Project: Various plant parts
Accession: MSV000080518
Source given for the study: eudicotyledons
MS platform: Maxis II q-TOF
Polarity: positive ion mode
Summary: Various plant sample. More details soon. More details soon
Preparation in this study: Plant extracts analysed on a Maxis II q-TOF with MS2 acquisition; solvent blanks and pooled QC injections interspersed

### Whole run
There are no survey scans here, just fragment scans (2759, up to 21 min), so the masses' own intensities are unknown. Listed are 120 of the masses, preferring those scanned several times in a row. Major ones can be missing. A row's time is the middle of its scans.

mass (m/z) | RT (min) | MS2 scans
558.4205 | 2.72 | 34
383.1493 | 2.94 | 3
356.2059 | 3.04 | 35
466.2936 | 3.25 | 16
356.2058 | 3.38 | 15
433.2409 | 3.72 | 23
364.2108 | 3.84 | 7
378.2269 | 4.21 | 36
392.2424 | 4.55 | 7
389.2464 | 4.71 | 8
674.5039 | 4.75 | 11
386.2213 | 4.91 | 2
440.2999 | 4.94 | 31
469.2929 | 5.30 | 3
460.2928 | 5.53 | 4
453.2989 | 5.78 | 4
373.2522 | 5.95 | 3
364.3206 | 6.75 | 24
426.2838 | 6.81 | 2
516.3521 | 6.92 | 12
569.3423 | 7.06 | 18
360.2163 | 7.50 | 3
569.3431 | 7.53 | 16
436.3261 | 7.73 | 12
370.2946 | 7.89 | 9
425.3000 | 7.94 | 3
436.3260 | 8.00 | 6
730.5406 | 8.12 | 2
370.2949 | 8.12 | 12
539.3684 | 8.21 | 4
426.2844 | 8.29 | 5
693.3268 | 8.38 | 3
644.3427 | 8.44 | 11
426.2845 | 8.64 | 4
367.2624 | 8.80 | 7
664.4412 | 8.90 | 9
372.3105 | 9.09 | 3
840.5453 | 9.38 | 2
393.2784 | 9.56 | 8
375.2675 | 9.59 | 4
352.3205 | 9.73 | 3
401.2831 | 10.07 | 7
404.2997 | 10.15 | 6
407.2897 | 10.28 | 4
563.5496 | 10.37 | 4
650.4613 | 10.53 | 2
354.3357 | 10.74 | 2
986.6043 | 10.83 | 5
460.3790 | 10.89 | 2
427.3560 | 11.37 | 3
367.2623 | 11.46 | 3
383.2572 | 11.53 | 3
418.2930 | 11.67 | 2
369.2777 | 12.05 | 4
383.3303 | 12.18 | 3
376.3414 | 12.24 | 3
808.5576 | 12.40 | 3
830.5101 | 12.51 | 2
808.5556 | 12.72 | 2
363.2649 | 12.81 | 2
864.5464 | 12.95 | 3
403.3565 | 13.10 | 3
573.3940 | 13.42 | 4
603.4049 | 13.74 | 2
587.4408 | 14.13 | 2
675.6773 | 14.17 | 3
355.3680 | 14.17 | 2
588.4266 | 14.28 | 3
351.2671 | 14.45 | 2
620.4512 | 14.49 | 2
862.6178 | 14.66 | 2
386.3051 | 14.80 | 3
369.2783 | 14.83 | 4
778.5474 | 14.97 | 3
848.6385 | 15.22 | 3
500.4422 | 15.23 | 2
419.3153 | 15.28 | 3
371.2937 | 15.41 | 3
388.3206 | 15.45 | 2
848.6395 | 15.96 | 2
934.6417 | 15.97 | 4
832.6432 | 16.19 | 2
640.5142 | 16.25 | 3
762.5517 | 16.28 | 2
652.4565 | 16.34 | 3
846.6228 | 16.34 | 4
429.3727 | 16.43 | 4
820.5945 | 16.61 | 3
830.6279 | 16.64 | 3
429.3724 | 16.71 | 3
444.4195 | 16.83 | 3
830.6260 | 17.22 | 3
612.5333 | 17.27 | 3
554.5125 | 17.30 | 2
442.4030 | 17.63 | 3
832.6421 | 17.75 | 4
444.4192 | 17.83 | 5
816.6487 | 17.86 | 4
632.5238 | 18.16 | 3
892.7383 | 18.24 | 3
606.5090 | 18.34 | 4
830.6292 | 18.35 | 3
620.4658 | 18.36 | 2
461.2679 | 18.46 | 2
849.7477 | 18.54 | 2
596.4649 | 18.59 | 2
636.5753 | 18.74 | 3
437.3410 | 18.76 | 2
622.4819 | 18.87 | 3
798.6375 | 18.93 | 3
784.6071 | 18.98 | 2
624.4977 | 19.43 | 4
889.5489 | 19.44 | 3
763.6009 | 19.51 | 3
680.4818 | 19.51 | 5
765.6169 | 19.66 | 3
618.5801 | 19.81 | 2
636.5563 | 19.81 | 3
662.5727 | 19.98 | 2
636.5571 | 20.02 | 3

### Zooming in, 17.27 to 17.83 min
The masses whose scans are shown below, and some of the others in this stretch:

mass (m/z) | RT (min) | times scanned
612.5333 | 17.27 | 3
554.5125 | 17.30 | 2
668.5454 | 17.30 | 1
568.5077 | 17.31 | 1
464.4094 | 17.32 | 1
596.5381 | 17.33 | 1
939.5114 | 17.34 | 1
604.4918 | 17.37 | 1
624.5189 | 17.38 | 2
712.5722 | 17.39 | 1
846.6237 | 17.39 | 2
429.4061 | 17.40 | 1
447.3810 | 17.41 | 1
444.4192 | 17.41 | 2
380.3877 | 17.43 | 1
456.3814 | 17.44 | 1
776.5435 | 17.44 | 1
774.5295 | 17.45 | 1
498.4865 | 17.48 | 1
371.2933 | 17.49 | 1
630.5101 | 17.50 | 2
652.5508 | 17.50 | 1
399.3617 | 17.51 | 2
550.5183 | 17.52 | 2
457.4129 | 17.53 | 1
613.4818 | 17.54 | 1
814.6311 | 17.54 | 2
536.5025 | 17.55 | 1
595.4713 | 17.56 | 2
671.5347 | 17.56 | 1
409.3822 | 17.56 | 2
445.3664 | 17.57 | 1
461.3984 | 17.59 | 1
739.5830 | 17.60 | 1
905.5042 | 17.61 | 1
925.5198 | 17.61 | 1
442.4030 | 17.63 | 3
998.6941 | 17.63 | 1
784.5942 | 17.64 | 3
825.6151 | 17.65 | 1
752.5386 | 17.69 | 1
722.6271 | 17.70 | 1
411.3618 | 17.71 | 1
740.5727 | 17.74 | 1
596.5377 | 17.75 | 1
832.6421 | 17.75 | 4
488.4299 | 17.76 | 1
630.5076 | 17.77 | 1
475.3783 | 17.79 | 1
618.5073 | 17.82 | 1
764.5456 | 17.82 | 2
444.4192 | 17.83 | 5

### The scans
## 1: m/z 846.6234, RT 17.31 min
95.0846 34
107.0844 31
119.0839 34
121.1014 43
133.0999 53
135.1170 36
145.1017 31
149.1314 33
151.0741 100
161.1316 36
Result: By mass alone: 107.0844 C8H11+, 95.0846 C7H11+.

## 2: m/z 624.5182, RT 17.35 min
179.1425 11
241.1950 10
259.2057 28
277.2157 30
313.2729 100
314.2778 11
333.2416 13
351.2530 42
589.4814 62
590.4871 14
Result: Ion C37H70NO6+, likely [M+NH4]+ of C37H66O6; structure open. Likely class: Glycerolipids.
Peak formulas, by exact mass: 179.1425: C12H19O+ | 241.1950: C18H25+ | 259.2057: C18H27O+ | 277.2157: C18H29O2+ | 313.2729: C19H37O3+ | 333.2416: C21H33O3+ | 351.2530: C21H35O4+ | 589.4814: C37H65O5+

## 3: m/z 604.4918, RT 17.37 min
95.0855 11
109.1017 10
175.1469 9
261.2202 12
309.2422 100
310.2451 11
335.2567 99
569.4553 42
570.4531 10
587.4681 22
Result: The fragments point to diacylglycerol: DG 16:2_18:3, C37H62O5, [M+NH4]+. Double-bond positions are not determined.
Peak formulas, by exact mass: 95.0855: C7H11+ | 109.1017: C8H13+ | 261.2202: C18H29O+ | 309.2422: C19H33O3+ | 335.2567: C21H35O3+ | 569.4553: C37H61O4+

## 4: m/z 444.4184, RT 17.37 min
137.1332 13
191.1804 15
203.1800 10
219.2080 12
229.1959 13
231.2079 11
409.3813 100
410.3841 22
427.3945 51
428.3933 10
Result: The ion is C30H54NO+. A better scan would help confirm this.

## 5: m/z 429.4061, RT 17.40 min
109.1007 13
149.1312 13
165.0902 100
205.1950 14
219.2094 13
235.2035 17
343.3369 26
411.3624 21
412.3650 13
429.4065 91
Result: The ion is C30H53O+. A better scan would help confirm this.

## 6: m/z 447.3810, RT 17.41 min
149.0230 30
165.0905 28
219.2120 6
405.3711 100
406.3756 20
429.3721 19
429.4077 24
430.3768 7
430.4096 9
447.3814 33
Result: The ion is C29H51O3+.
Structure candidates for C29H50O3 [M+H]+, most likely first: Tocopherylquinone, CC1=C(C)C(=O)C(CCC(C)(O)CCCC(C)CCCC(C)CCCC(C)C)=C(C)C1=O 49% | CCCCCCCCCCCCCCCCC(C)(O)CCC1=C(C)C(=O)C(C)=C(C)C1=O 5% | other 46%
Peak formulas, by exact mass: 165.0905: C10H13O2+ | 405.3711: C27H49O2+ | 429.3721: C29H49O2+ | 447.3814: C29H51O3+ (precursor)

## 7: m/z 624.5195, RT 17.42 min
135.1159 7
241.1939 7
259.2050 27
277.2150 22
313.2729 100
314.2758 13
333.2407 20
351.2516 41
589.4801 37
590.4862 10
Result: Ion C37H70NO6+, likely [M+NH4]+ of C37H66O6; structure open. Likely class: Glycerolipids.
Peak formulas, by exact mass: 241.1939: C18H25+ | 259.2050: C18H27O+ | 277.2150: C18H29O2+ | 313.2729: C19H37O3+ | 333.2407: C21H33O3+ | 351.2516: C21H35O4+ | 589.4801: C37H65O5+

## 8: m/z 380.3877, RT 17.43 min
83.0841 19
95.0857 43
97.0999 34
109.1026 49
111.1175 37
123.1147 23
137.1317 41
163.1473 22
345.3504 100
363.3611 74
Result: The ion is C25H50NO+.
Peak formulas, by exact mass: 95.0857: C7H11+ | 97.0999: C7H13+ | 137.1317: C10H17+ | 163.1473: C12H19+ | 345.3504: C25H45+ | 363.3611: C25H47O+

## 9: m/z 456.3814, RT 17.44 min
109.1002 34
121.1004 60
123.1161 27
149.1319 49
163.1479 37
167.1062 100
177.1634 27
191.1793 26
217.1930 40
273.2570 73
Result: Ion C30H50NO2+, likely [M+NH4]+ of C30H46O2; structure open. Likely class: Prenol lipids.
Peak formulas, by exact mass: 109.1002: C8H13+ | 163.1479: C12H19+ | 167.1062: C10H15O2+ | 177.1634: C13H21+ | 191.1793: C14H23+ | 273.2570: C20H33+

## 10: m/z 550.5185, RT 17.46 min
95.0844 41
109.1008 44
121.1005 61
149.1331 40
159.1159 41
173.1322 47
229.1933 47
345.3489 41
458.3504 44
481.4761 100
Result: Candidate ion formulas, none certain: C35H68NO3+, score 0.74. If right, neutral C35H67NO3, [M+H]+. Under C35H68NO3+: assigned product ions: 345.3489 C25H45+, 229.1933 C17H25+, 159.1159 C12H15+, 109.1008 C8H13+, 95.0844 C7H11+.

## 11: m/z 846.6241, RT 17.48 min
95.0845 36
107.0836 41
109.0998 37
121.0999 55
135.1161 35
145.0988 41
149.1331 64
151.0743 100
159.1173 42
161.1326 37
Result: By mass alone: 95.0845 C7H11+.

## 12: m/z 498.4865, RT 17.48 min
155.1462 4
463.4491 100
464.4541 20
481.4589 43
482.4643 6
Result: Ion C31H64NO3+, likely [M+NH4]+ of C31H60O3; structure open. A better scan would help confirm this.
Structure candidates for C31H60O3 [M+NH4]+, most likely first: 19,27-dimethyl-28-oxononacosanoic acid, CC(=O)C(C)CCCCCCCC(C)CCCCCCCCCCCCCCCCCC(=O)O 17% | CCCCCCCCCCCCCCCCCCCCCCCCCCC1C(=O)OC(C)C1O (in silico) 10% | 30-oxohentriacontanoic acid, CC(=O)CCCCCCCCCCCCCCCCCCCCCCCCCCCCC(=O)O 6% | 26-oxohentriacontanoic acid, CCCCCC(=O)CCCCCCCCCCCCCCCCCCCCCCCCC(=O)O 3% | other 64%
Peak formulas, by exact mass: 463.4491: C31H59O2+ | 481.4589: C31H61O3+

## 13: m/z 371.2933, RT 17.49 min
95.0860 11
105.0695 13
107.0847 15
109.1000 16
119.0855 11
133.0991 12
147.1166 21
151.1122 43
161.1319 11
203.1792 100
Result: The ion is C25H39O2+.
Peak formulas, by exact mass: 95.0860: C7H11+ | 105.0695: C8H9+ | 107.0847: C8H11+ | 109.1000: C8H13+ | 119.0855: C9H11+ | 151.1122: C10H15O+ | 203.1792: C15H23+

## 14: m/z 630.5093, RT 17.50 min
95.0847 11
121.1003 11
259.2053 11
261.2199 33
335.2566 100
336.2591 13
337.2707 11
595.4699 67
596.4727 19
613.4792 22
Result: DG 18:3_18:3, C39H64O5, [M+NH4]+; diacylglycerol by its class-specific fragments.
Peak formulas, by exact mass: 95.0847: C7H11+ | 259.2053: C18H27O+ | 261.2199: C18H29O+ | 335.2566: C21H35O3+ | 595.4699: C39H63O4+ | 613.4792: C39H65O5+

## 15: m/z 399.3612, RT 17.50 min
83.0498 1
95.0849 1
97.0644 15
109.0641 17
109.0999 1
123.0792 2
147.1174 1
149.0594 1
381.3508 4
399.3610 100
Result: Ion C28H47O+, likely [M+H]+ of C28H46O; structure open. Likely class: Steroids and steroid derivatives.
Structure candidates for C28H46O [M+H]+, most likely first: campest-4-en-3-one, CC(C)C(C)CCC(C)C1CCC2C3CCC4=CC(=O)CCC4(C)C3CCC12C 44% | CCC(C)CCCC(C)C1CCC2C3CCC4=CC(=O)CCC4(C)C3CCC12C 10% | CCC(CCCC1CCC2C3CCC4=CC(=O)CCC4(C)C3CCC12C)C(C)C 4% | CC(C)CCCC(C)C1CCC2C3C(C)CC4=CC(=O)CCC4(C)C3CCC12C 4% | CC(C)CCCC(C)C1CCC2C3CC(C)C4=CC(=O)CCC4(C)C3CCC12C 4% | other 34%
Peak formulas, by exact mass: 83.0498: C5H7O+ | 95.0849: C7H11+ | 97.0644: C6H9O+ | 109.0641: C7H9O+ | 109.0999: C8H13+ | 123.0792: C8H11O+ | 381.3508: C28H45+ | 399.3610: C28H47O+ (precursor)

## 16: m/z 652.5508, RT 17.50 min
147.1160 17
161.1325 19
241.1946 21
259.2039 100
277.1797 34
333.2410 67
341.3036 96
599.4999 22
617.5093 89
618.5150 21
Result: Ion formula probably C39H74NO6+.
Peak formulas, by exact mass: 241.1946: C18H25+ | 259.2039: C18H27O+ | 277.1797: C17H25O3+ | 333.2410: C21H33O3+ | 341.3036: C21H41O3+ | 599.4999: C39H67O4+ | 617.5093: C39H69O5+

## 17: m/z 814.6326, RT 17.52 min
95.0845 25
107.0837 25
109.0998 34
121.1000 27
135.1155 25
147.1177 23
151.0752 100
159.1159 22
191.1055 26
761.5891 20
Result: By mass alone: 159.1159 C12H15+, 151.0752 C9H11O2+, 95.0845 C7H11+.

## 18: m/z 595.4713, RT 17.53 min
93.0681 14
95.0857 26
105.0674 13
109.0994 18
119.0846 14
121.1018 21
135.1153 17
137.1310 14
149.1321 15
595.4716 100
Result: Comes out with scan 14, and together they fit one molecule, C39H64O5, as [M+NH4]+ there and [M+H-H2O]+ here. That would make the ion C39H63O4+.

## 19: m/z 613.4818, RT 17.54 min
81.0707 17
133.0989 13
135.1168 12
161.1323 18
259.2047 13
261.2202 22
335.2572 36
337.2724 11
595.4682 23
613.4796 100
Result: Elutes with scan 14, and the two masses fit one molecule, C39H64O5, as [M+NH4]+ there and [M+H]+ here. That would make the ion C39H65O5+.
Peak formulas, by exact mass: 259.2047: C18H27O+ | 261.2202: C18H29O+ | 335.2572: C21H35O3+ | 337.2724: C21H37O3+ | 595.4682: C39H63O4+ | 613.4796: C39H65O5+ (precursor)

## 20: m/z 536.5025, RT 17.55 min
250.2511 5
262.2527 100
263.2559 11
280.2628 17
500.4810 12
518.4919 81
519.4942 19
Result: Ion C34H66NO3+, likely [M+H]+ of C34H65NO3; structure open. Likely class: Sphingolipids.
Peak formulas, by exact mass: 250.2511: C17H32N+ | 262.2527: C18H32N+ | 280.2628: C18H34NO+ | 500.4810: C34H62NO+ | 518.4919: C34H64NO2+

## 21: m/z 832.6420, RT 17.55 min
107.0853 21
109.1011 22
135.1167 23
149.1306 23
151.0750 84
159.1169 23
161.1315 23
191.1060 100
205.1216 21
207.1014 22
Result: Ion formula probably C53H86NO6+.
Peak formulas, by exact mass: 107.0853: C8H11+ | 109.1011: C8H13+ | 151.0750: C9H11O2+ | 159.1169: C12H15+ | 191.1060: C12H15O2+ | 205.1216: C13H17O2+ | 207.1014: C12H15O3+

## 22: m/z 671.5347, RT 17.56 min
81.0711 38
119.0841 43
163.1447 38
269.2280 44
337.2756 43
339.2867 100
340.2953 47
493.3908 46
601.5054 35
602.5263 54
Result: Ion formula probably C41H71N2O5+. Another ion of the same compound would help confirm this.

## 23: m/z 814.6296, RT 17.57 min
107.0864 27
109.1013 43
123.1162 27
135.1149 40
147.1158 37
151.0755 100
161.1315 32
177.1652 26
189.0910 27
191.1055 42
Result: By mass alone: 151.0755 C9H11O2+, 109.1013 C8H13+.

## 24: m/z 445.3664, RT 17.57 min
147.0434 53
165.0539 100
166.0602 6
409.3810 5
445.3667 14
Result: Ion C29H49O3+, likely [M+H]+ of C29H48O3; structure open. Likely class: Cinnamic acids and derivatives.
Structure candidates for C29H48O3 [M+H]+, most likely first: icosyl (E)-3-(4-hydroxyphenyl)prop-2-enoate, CCCCCCCCCCCCCCCCCCCCOC(=O)C=Cc1ccc(O)cc1 49% | other 51%
Peak formulas, by exact mass: 147.0434: C9H7O2+ | 165.0539: C9H9O3+ | 445.3667: C29H49O3+ (precursor)

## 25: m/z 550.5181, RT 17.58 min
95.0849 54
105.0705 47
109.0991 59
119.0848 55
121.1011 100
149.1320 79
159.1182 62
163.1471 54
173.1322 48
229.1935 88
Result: Candidate ion formulas, none certain: C35H68NO3+, score 0.67. If right, neutral C35H67NO3, [M+H]+. Under C35H68NO3+: peaks explained: 229.1935 C17H25+, 163.1471 C12H19+, 119.0848 C9H11+, 105.0705 C8H9+, 95.0849 C7H11+.

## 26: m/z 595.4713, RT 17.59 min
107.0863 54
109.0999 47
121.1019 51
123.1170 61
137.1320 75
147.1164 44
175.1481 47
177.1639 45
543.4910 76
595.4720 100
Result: Elutes with scan 14, and together they fit one molecule, C39H64O5, as [M+NH4]+ there and [M+H-H2O]+ here. So this ion is probably C39H63O4+.

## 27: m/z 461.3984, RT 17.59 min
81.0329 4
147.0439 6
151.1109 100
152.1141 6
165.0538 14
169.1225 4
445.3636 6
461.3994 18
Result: Ion formula probably C30H53O3+.
Peak formulas, by exact mass: 81.0329: C5H5O+ | 147.0439: C9H7O2+ | 151.1109: C10H15O+ | 165.0538: C9H9O3+ | 169.1225: C10H17O2+ | 461.3994: C30H53O3+ (precursor)

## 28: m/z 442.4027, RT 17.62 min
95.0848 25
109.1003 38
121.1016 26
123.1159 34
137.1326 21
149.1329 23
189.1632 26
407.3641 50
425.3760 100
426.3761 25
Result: Ion C30H52NO+, likely [M+NH4]+ of C30H48O; structure open.
Peak formulas, by exact mass: 95.0848: C7H11+ | 109.1003: C8H13+ | 137.1326: C10H17+ | 189.1632: C14H21+ | 407.3641: C30H47+ | 425.3760: C30H49O+

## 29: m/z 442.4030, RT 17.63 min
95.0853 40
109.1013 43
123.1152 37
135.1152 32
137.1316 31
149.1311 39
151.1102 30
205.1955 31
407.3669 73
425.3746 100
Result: Ion C30H52NO+, likely [M+NH4]+ of C30H48O; structure open.
Peak formulas, by exact mass: 95.0853: C7H11+ | 109.1013: C8H13+ | 137.1316: C10H17+ | 151.1102: C10H15O+ | 407.3669: C30H47+ | 425.3746: C30H49O+

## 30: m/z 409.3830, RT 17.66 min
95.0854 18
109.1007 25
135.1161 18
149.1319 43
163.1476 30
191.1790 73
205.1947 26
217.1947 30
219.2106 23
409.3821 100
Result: The ion is C30H49+.
Peak formulas, by exact mass: 95.0854: C7H11+ | 109.1007: C8H13+ | 163.1476: C12H19+ | 191.1790: C14H23+ | 205.1947: C15H25+ | 217.1947: C16H25+ | 219.2106: C16H27+ | 409.3821: C30H49+ (precursor)

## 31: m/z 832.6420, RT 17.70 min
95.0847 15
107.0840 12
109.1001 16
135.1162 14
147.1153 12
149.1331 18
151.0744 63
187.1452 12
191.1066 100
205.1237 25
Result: Ion formula probably C53H86NO6+.
Peak formulas, by exact mass: 95.0847: C7H11+ | 109.1001: C8H13+ | 151.0744: C9H11O2+ | 191.1066: C12H15O2+

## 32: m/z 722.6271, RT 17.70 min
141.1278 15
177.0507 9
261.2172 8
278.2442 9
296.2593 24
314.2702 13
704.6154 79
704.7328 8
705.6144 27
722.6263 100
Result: Ion formula probably C44H84NO6+.

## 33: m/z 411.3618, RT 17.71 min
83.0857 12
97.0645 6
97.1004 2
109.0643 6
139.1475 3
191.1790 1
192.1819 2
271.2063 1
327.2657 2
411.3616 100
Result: Ion C29H47O+, likely [M+H]+ of C29H46O; structure open. Likely class: Steroids and steroid derivatives.
Structure candidates for C29H46O [M+H]+, most likely first: Stigmasta-4,22-dien-3-one, CCC(C=CC(C)C1CCC2C3CCC4=CC(=O)CCC4(C)C3CCC12C)C(C)C 49% | C=C(C)C(C)(C)CCC(C)C1CCC2C3CCC4=CC(=O)CCC4(C)C3CCC12C 4% | CCC(=CCC(C)C)C(C)C1CCC2C3CCC4=CC(=O)CCC4(C)C3CCC12C 4% | other 43%
Peak formulas, by exact mass: 83.0857: C6H11+ | 97.0645: C6H9O+ | 97.1004: C7H13+ | 109.0643: C7H9O+ | 139.1475: C10H19+ | 191.1790: C14H23+ | 327.2657: C23H35O+ | 411.3616: C29H47O+ (precursor)

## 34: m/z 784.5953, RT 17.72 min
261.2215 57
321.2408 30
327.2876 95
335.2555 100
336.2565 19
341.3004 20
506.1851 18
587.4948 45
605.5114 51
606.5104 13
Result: [M+NH4]+ of MGDG 17:0_18:3, C44H78O10 (rule-based lipid annotation). Chain lengths come from the fragments; sn-positions and double-bond positions are open.
Peak formulas, by exact mass: 261.2215: C18H29O+ | 321.2408: C20H33O3+ | 327.2876: C20H39O3+ | 335.2555: C21H35O3+ | 605.5114: C38H69O5+

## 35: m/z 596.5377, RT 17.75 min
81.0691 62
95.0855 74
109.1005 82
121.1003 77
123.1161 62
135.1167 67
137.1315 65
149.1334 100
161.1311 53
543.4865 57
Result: Ion C40H70NO2+, likely [M+NH4]+ of C40H66O2; structure open.
Peak formulas, by exact mass: 81.0691: C6H9+ | 95.0855: C7H11+ | 109.1005: C8H13+ | 137.1315: C10H17+

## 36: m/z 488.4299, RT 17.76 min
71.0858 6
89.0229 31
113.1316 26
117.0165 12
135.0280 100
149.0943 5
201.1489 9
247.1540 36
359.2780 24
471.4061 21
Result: Ion C28H58NO5+, likely [M+NH4]+ of C28H54O5; structure open.
Peak formulas, by exact mass: 71.0858: C5H11+ | 89.0229: C3H5O3+ | 113.1316: C8H17+ | 135.0280: C4H7O5+ | 247.1540: C12H23O5+ | 359.2780: C20H39O5+

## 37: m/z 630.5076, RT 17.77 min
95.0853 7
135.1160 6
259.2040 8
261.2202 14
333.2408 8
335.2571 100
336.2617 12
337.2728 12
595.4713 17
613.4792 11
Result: DG 18:3_18:3, C39H64O5, [M+NH4]+; diacylglycerol by its class-specific fragments.
Peak formulas, by exact mass: 95.0853: C7H11+ | 259.2040: C18H27O+ | 261.2202: C18H29O+ | 333.2408: C21H33O3+ | 335.2571: C21H35O3+ | 337.2728: C21H37O3+ | 595.4713: C39H63O4+ | 613.4792: C39H65O5+

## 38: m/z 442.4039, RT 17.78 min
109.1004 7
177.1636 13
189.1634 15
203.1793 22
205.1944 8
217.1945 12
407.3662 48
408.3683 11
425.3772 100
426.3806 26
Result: Ion C30H52NO+, likely [M+NH4]+ of C30H48O; structure open. A better scan would help confirm this.
Peak formulas, by exact mass: 109.1004: C8H13+ | 177.1636: C13H21+ | 189.1634: C14H21+ | 203.1793: C15H23+ | 205.1944: C15H25+ | 217.1945: C16H25+ | 407.3662: C30H47+ | 425.3772: C30H49O+

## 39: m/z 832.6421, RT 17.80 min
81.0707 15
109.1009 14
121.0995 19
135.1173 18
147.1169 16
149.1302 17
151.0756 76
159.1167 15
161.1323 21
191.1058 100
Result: Ion formula probably C53H86NO6+.
Peak formulas, by exact mass: 109.1009: C8H13+ | 151.0756: C9H11O2+ | 159.1167: C12H15+ | 191.1058: C12H15O2+

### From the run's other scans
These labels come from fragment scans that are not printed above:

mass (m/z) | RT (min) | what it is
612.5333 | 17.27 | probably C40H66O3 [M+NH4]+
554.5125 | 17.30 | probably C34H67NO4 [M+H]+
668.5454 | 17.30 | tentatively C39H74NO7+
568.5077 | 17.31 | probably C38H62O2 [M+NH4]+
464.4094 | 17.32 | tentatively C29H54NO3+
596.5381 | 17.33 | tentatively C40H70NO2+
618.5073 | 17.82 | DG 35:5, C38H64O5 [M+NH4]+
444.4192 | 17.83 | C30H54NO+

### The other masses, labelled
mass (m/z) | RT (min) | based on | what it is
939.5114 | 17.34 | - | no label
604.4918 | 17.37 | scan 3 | DG 16:2_18:3, C37H62O5 [M+NH4]+
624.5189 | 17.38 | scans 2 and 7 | probably C37H66O6 [M+NH4]+
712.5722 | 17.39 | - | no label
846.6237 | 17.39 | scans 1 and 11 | no label
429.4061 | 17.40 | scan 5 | probably C30H53O+
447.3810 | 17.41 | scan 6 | C29H51O3+
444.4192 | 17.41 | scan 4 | probably C30H54NO+
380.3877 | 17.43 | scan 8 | C25H50NO+
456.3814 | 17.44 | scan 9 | probably C30H46O2 [M+NH4]+
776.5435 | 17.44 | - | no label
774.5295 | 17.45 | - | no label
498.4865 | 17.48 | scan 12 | probably C31H60O3 [M+NH4]+
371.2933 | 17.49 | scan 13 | C25H39O2+
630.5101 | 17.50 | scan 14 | DG 18:3_18:3, C39H64O5 [M+NH4]+
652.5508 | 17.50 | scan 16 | tentatively C39H74NO6+
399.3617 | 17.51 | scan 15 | probably C28H46O [M+H]+
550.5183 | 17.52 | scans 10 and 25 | no label
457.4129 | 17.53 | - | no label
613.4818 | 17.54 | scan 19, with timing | probably [M+H]+ of the molecule that gives 630.5101 (DG 18:3_18:3)
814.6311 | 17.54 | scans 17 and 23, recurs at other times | no label (perhaps background, or a peak's tail)
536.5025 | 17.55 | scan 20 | probably C34H65NO3 [M+H]+
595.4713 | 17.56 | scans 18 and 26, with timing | probably [M+H-H2O]+ of the molecule that gives 630.5101 (DG 18:3_18:3)
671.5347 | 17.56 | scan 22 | tentatively C41H71N2O5+
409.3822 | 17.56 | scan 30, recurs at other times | C30H49+ (perhaps background, or a peak's tail)
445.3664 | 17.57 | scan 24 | probably C29H48O3 [M+H]+
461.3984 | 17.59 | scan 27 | tentatively C30H53O3+
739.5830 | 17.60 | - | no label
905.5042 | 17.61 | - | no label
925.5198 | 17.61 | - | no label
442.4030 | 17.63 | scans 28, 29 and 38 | probably C30H48O [M+NH4]+
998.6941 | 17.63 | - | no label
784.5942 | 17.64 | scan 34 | MGDG 17:0_18:3, C44H78O10 [M+NH4]+
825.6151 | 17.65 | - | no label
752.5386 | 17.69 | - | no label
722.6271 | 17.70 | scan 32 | tentatively C44H84NO6+
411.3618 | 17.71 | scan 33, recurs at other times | probably C29H46O [M+H]+ (perhaps background, or a peak's tail)
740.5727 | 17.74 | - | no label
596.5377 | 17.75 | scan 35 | probably C40H66O2 [M+NH4]+
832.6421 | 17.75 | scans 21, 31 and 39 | tentatively C53H86NO6+
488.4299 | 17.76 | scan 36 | probably C28H54O5 [M+NH4]+
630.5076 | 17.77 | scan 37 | DG 18:3_18:3, C39H64O5 [M+NH4]+
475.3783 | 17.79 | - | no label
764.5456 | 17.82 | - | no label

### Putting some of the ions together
- At 17.50 min, 3 masses probably come from one molecule, DG 18:3_18:3 (C39H64O5): 630.5101 [M+NH4]+, 613.4818 [M+H]+ and 595.4713 [M+H-H2O]+.